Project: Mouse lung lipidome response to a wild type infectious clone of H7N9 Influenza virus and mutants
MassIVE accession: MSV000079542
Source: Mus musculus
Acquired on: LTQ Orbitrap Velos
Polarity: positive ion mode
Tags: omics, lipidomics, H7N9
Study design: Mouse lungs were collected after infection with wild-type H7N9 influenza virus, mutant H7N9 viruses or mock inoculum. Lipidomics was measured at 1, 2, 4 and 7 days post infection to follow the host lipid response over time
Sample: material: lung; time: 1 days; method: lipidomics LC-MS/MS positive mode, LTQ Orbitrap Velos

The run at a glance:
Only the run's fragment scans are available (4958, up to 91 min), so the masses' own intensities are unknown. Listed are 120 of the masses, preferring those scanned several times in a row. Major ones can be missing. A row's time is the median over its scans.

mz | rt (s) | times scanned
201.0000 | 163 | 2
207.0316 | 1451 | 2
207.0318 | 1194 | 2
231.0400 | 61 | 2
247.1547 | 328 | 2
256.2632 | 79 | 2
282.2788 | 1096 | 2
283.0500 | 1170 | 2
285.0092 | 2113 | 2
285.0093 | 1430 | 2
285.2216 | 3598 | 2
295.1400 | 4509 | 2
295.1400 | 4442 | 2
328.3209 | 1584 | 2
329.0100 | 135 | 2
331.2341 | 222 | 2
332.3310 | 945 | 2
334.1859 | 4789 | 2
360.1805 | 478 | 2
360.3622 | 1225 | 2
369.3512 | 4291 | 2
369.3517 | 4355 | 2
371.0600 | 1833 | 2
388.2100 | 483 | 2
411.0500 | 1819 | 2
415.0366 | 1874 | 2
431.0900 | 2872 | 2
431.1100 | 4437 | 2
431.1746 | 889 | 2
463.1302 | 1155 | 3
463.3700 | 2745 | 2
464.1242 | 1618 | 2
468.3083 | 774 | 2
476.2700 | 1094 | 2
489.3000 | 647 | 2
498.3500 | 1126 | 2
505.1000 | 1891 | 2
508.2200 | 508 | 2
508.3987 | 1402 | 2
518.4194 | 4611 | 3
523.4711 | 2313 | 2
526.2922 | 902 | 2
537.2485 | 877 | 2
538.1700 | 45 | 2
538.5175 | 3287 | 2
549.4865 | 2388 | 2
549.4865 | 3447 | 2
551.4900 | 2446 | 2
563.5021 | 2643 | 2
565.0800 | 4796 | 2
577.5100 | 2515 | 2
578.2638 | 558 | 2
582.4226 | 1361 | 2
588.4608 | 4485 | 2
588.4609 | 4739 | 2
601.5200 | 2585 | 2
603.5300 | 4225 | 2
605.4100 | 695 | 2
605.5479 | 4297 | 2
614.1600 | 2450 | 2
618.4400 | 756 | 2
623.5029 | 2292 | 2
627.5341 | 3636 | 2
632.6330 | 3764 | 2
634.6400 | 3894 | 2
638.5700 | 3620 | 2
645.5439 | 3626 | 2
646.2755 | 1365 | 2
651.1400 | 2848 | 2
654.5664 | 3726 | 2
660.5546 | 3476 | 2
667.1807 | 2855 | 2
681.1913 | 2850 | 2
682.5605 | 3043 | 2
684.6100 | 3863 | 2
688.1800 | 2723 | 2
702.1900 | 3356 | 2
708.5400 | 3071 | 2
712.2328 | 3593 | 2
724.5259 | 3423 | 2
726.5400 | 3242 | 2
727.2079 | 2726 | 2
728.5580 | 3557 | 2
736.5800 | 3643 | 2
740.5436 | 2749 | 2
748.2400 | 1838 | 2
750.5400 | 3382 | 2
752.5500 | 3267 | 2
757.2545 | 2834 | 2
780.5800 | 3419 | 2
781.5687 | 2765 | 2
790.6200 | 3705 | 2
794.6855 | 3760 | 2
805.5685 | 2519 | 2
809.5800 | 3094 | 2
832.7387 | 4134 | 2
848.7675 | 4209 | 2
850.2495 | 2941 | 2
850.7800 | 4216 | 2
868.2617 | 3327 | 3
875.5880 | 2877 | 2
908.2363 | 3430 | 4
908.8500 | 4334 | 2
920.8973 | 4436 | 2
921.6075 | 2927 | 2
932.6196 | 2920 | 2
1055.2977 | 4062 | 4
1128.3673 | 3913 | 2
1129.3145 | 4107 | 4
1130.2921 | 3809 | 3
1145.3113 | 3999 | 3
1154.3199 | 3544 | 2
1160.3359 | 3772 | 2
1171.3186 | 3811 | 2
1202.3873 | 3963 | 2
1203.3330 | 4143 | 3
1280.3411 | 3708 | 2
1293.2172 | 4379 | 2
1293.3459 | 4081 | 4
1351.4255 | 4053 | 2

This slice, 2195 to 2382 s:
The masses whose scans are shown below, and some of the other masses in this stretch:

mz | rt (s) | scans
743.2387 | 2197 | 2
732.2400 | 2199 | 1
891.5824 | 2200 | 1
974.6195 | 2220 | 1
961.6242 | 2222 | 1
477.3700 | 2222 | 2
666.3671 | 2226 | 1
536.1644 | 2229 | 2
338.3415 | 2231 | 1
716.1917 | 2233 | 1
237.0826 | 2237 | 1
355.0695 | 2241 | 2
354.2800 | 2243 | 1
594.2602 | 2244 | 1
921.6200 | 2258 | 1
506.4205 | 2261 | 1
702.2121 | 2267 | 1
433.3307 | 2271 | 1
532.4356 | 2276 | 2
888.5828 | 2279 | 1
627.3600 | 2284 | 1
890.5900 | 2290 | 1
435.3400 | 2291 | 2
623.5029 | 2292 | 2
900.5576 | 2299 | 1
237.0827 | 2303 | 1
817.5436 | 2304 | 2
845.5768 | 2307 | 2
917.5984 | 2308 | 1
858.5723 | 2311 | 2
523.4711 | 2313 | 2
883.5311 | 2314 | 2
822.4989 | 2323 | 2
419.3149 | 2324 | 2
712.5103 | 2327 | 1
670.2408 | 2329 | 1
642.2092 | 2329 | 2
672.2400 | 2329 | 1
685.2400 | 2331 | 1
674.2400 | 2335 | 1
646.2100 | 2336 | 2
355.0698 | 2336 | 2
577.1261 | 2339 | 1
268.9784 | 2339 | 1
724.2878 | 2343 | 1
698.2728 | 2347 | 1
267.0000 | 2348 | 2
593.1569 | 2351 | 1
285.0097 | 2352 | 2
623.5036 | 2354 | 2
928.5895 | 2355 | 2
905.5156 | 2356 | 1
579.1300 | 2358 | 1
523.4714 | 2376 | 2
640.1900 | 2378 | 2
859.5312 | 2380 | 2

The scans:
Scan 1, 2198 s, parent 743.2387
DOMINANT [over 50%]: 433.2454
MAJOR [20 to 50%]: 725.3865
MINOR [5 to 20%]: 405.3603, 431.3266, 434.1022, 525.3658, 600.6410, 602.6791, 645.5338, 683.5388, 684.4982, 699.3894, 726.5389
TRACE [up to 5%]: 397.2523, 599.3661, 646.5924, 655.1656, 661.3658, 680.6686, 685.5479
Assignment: Ion formula probably C33H43O19+.

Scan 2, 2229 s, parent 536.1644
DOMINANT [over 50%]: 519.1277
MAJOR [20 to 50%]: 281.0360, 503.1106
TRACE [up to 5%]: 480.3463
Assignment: Reads as siloxane background ion. A better scan would help confirm this.

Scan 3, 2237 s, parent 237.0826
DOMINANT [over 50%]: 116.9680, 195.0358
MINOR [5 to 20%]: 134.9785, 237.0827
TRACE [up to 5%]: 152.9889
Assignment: Reads as inorganic or metal-containing ion.

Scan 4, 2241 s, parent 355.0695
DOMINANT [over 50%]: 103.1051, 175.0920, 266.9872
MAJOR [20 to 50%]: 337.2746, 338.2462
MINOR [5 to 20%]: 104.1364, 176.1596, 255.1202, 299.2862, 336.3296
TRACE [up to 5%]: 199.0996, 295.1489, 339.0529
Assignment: Reads as siloxane background ion. A better scan would help confirm this.

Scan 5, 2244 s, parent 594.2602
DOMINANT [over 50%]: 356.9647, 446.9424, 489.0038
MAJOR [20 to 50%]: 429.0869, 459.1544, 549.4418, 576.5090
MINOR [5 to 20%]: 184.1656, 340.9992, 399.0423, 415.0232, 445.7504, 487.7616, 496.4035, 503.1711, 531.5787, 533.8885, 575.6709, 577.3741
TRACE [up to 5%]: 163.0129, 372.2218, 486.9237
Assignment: Reads as siloxane background ion. A better scan would help confirm this.

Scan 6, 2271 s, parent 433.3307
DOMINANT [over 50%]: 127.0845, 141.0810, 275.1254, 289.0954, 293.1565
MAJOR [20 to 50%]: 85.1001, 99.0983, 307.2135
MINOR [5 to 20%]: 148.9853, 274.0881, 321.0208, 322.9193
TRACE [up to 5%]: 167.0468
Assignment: Ion formula probably C27H45O4+. This ion alone may not settle the call. Much of the strong signal is not assigned to this ion.

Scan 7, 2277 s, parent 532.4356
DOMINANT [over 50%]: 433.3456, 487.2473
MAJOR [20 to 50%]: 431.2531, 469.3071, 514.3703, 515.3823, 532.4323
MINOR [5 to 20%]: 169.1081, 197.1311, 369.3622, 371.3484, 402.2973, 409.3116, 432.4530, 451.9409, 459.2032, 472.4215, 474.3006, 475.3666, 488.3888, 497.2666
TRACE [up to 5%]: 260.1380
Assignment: Ion formula probably C33H58NO4+. A better scan would help confirm this. Much of the strong signal is not assigned to this ion.

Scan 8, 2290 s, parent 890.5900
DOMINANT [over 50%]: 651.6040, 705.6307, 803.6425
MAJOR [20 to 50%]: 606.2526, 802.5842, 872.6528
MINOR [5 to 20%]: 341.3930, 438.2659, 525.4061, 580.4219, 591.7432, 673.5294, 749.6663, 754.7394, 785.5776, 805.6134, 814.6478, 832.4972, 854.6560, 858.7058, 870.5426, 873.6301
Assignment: Ion formula probably C50H85NO10P+. A better scan would help confirm this.

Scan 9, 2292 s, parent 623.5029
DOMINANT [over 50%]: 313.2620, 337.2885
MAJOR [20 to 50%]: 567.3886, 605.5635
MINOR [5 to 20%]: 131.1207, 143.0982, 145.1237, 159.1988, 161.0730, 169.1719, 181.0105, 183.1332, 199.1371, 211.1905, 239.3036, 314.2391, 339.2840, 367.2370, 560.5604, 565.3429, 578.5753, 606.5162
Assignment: The ion is C41H67O4+. A better scan would help confirm this. Much of the strong signal is not assigned to this ion.

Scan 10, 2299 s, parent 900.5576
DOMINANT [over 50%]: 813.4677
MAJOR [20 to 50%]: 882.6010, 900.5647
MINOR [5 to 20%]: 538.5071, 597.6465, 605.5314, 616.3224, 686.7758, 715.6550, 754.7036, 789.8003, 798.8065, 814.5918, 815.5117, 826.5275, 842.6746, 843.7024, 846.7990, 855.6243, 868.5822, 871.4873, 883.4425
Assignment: Ion formula probably C47H83NO13P+. This ion alone may not settle the call. Much of the strong signal is not assigned to this ion.

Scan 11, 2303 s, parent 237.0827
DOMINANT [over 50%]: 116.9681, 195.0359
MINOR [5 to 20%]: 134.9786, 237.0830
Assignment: Reads as inorganic or metal-containing ion.

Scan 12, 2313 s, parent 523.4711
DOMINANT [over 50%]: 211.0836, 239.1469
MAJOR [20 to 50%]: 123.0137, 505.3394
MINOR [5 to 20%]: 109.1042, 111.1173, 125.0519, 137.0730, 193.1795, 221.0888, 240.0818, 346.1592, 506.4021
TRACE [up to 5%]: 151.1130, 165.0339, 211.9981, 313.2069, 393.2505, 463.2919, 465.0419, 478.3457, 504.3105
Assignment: The ion is C33H63O4+. A better scan would help confirm this.

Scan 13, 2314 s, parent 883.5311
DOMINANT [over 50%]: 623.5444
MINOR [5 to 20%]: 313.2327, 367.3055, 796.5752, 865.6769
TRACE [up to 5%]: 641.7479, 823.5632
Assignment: The ion is C47H80O13P+. A better scan would help confirm this.

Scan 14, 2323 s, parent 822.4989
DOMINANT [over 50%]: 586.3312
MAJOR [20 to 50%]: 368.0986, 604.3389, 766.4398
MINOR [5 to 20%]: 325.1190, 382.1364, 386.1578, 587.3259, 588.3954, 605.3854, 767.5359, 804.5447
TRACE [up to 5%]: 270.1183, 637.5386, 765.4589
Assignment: Likely formula C48H69N3O7 ([M+Na]+, ion C48H69N3NaO7+). A better scan would help confirm this.
Peak assignments:
382.1364 = C18H21N3NaO5+
386.1578 = C19H25NNaO6+
586.3312 = C38H45NNaO3+
587.3259 = C37H44N2NaO3+
605.3854 = C38H53O6+
766.4398 = C44H61N3NaO7+ (C4H8 lost)
Possible structures for C48H69N3O7 [M+Na]+ (probability):
CC(C)(C)c1cc(Cn2c(=O)n(Cc3cc(C(C)(C)C)c(O)c(C(C)(C)C)c3)c(=O)n(Cc3cc(C(C)(C)C)c(O)c(C(C)(C)CO)c3)c2=O)cc(C(C)(C)C)c1O (in silico): 5%
CC(C)(C)c1cc(Cn2c(=O)n(Cc3cc(C(C)(C)C)c(O)c(C(C)(C)C)c3)c(=O)n(C(O)c3cc(C(C)(C)C)c(O)c(C(C)(C)C)c3)c2=O)cc(C(C)(C)C)c1O (in silico): 3%
CC(C)(C)c1cc(Cn2c(=O)n(Cc3cc(C(C)(C)C)c(O)c(C(C)(C)C)c3)c(=O)n(Cc3cc(C(C)(C)C)c(O)c(C(C)(C)C)c3O)c2=O)cc(C(C)(C)C)c1O (in silico): 3%
not listed: 89%

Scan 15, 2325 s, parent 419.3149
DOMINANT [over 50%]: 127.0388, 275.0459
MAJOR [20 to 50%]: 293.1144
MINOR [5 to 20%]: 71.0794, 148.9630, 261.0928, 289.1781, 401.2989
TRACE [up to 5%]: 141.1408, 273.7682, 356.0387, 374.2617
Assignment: Ion formula probably C26H43O4+. Much of the strong signal is not assigned to this ion.

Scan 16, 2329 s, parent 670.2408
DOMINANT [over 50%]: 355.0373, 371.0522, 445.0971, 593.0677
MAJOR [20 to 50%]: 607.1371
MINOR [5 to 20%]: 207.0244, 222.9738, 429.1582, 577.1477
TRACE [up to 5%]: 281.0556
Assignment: Reads as siloxane background ion. A better scan would help confirm this.

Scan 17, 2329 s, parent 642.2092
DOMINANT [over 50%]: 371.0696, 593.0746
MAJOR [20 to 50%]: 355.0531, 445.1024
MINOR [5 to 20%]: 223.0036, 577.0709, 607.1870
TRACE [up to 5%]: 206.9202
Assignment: Reads as siloxane background ion. A better scan would help confirm this.

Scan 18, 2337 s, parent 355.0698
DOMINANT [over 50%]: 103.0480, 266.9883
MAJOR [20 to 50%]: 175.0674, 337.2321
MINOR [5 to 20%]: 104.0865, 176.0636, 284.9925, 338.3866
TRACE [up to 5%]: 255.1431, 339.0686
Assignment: Reads as siloxane background ion. A better scan would help confirm this.

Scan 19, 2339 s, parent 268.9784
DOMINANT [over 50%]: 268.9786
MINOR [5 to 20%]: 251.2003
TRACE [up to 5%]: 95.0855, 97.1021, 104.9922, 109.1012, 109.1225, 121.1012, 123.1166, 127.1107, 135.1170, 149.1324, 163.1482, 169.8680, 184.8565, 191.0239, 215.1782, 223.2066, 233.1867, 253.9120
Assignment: No annotation.

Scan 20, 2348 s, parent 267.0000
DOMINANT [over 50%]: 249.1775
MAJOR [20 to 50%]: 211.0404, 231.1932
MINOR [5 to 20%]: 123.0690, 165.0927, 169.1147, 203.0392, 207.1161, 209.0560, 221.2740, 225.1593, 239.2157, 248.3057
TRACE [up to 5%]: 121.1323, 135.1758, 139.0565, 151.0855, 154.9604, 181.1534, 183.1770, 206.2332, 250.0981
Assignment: Reads as inorganic or metal-containing ion. A better scan would help confirm this.

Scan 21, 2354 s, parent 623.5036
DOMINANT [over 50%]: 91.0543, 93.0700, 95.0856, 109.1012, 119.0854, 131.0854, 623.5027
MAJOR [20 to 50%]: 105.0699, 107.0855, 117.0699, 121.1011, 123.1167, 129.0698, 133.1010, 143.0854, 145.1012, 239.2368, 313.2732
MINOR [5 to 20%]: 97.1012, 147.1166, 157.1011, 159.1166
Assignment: The ion is C41H67O4+. Likely class: Glycerolipids.
Peak assignments:
91.0543 = C7H7+
93.0700 = C7H9+
95.0856 = C7H11+
97.1012 = C7H13+
105.0699 = C8H9+
107.0855 = C8H11+
109.1012 = C8H13+
117.0699 = C9H9+
119.0854 = C9H11+
121.1011 = C9H13+
123.1167 = C9H15+
129.0698 = C10H9+
131.0854 = C10H11+
133.1010 = C10H13+
143.0854 = C11H11+
145.1012 = C11H13+
147.1166 = C11H15+
157.1011 = C12H13+
159.1166 = C12H15+
239.2368 = C16H31O+
313.2732 = C19H37O3+
623.5027 = precursor

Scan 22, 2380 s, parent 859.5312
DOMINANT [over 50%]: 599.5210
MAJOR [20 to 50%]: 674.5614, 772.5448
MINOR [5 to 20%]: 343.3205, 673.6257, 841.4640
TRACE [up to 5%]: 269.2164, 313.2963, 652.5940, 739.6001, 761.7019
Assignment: Ion formula probably C50H76NaO10+.
Peak assignments:
343.3205 = C21H43O3+
599.5210 = C43H67O+
Possible structures for C50H76O10 [M+Na]+ (probability):
CCC(C)(C)C(=O)OC1CC(C)C=C2C=CC(C)C(CCC(O)CC(O)CC(=O)OC3CC(=O)OC(CCC4C(C)C=CC5=CC(C)CC(OC(=O)C(C)(C)CC)C54)C3)C21: 15%
not listed: 85%

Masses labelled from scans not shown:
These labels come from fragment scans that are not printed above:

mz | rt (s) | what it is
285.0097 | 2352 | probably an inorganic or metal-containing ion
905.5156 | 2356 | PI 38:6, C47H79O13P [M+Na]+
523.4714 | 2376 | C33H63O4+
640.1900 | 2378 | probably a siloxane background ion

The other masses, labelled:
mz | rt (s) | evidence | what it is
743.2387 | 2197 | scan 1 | tentatively C33H43O19+
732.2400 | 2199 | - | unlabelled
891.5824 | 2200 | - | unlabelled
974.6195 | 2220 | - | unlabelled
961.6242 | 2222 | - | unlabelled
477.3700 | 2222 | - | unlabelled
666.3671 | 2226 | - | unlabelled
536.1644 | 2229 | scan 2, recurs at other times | probably a siloxane background ion (perhaps background, or a peak's tail)
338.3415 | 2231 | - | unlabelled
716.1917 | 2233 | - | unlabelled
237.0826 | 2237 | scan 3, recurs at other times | probably an inorganic or metal-containing ion (perhaps background, or a peak's tail)
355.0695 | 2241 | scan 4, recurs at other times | probably a siloxane background ion (perhaps background, or a peak's tail)
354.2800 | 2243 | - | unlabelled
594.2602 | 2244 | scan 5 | probably a siloxane background ion
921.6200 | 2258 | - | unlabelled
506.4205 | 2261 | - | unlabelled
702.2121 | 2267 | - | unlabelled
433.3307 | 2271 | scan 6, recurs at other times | tentatively C27H45O4+ (the spectrum may be mixed) (perhaps background, or a peak's tail)
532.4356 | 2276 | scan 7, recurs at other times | tentatively C33H58NO4+ (the spectrum may be mixed) (perhaps background, or a peak's tail)
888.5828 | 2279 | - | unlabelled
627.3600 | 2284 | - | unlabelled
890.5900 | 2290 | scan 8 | tentatively C50H85NO10P+
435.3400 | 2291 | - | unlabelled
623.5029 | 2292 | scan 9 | probably C41H67O4+ (the spectrum may be mixed)
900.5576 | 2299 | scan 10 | tentatively C47H83NO13P+ (the spectrum may be mixed)
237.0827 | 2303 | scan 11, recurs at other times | probably an inorganic or metal-containing ion (perhaps background, or a peak's tail)
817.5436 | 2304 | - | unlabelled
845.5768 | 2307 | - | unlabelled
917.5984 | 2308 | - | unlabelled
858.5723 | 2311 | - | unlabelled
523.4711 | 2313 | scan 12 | probably C33H63O4+
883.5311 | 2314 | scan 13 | probably C47H80O13P+
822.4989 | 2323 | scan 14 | probably C48H69N3O7 [M+Na]+
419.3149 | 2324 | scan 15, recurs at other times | tentatively C26H43O4+ (the spectrum may be mixed) (perhaps background, or a peak's tail)
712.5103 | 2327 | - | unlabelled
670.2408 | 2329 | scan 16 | probably a siloxane background ion
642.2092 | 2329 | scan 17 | probably a siloxane background ion
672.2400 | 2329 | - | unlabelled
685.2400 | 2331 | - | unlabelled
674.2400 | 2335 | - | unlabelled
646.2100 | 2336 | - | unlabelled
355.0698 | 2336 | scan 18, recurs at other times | probably a siloxane background ion (perhaps background, or a peak's tail)
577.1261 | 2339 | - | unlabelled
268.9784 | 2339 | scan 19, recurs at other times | unlabelled (perhaps background, or a peak's tail)
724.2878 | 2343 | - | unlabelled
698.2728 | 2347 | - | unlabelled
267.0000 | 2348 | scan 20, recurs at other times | probably an inorganic or metal-containing ion (perhaps background, or a peak's tail)
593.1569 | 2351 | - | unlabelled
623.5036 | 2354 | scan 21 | C41H67O4+
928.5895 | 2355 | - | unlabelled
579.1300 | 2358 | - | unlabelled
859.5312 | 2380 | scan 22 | tentatively C50H76NaO10+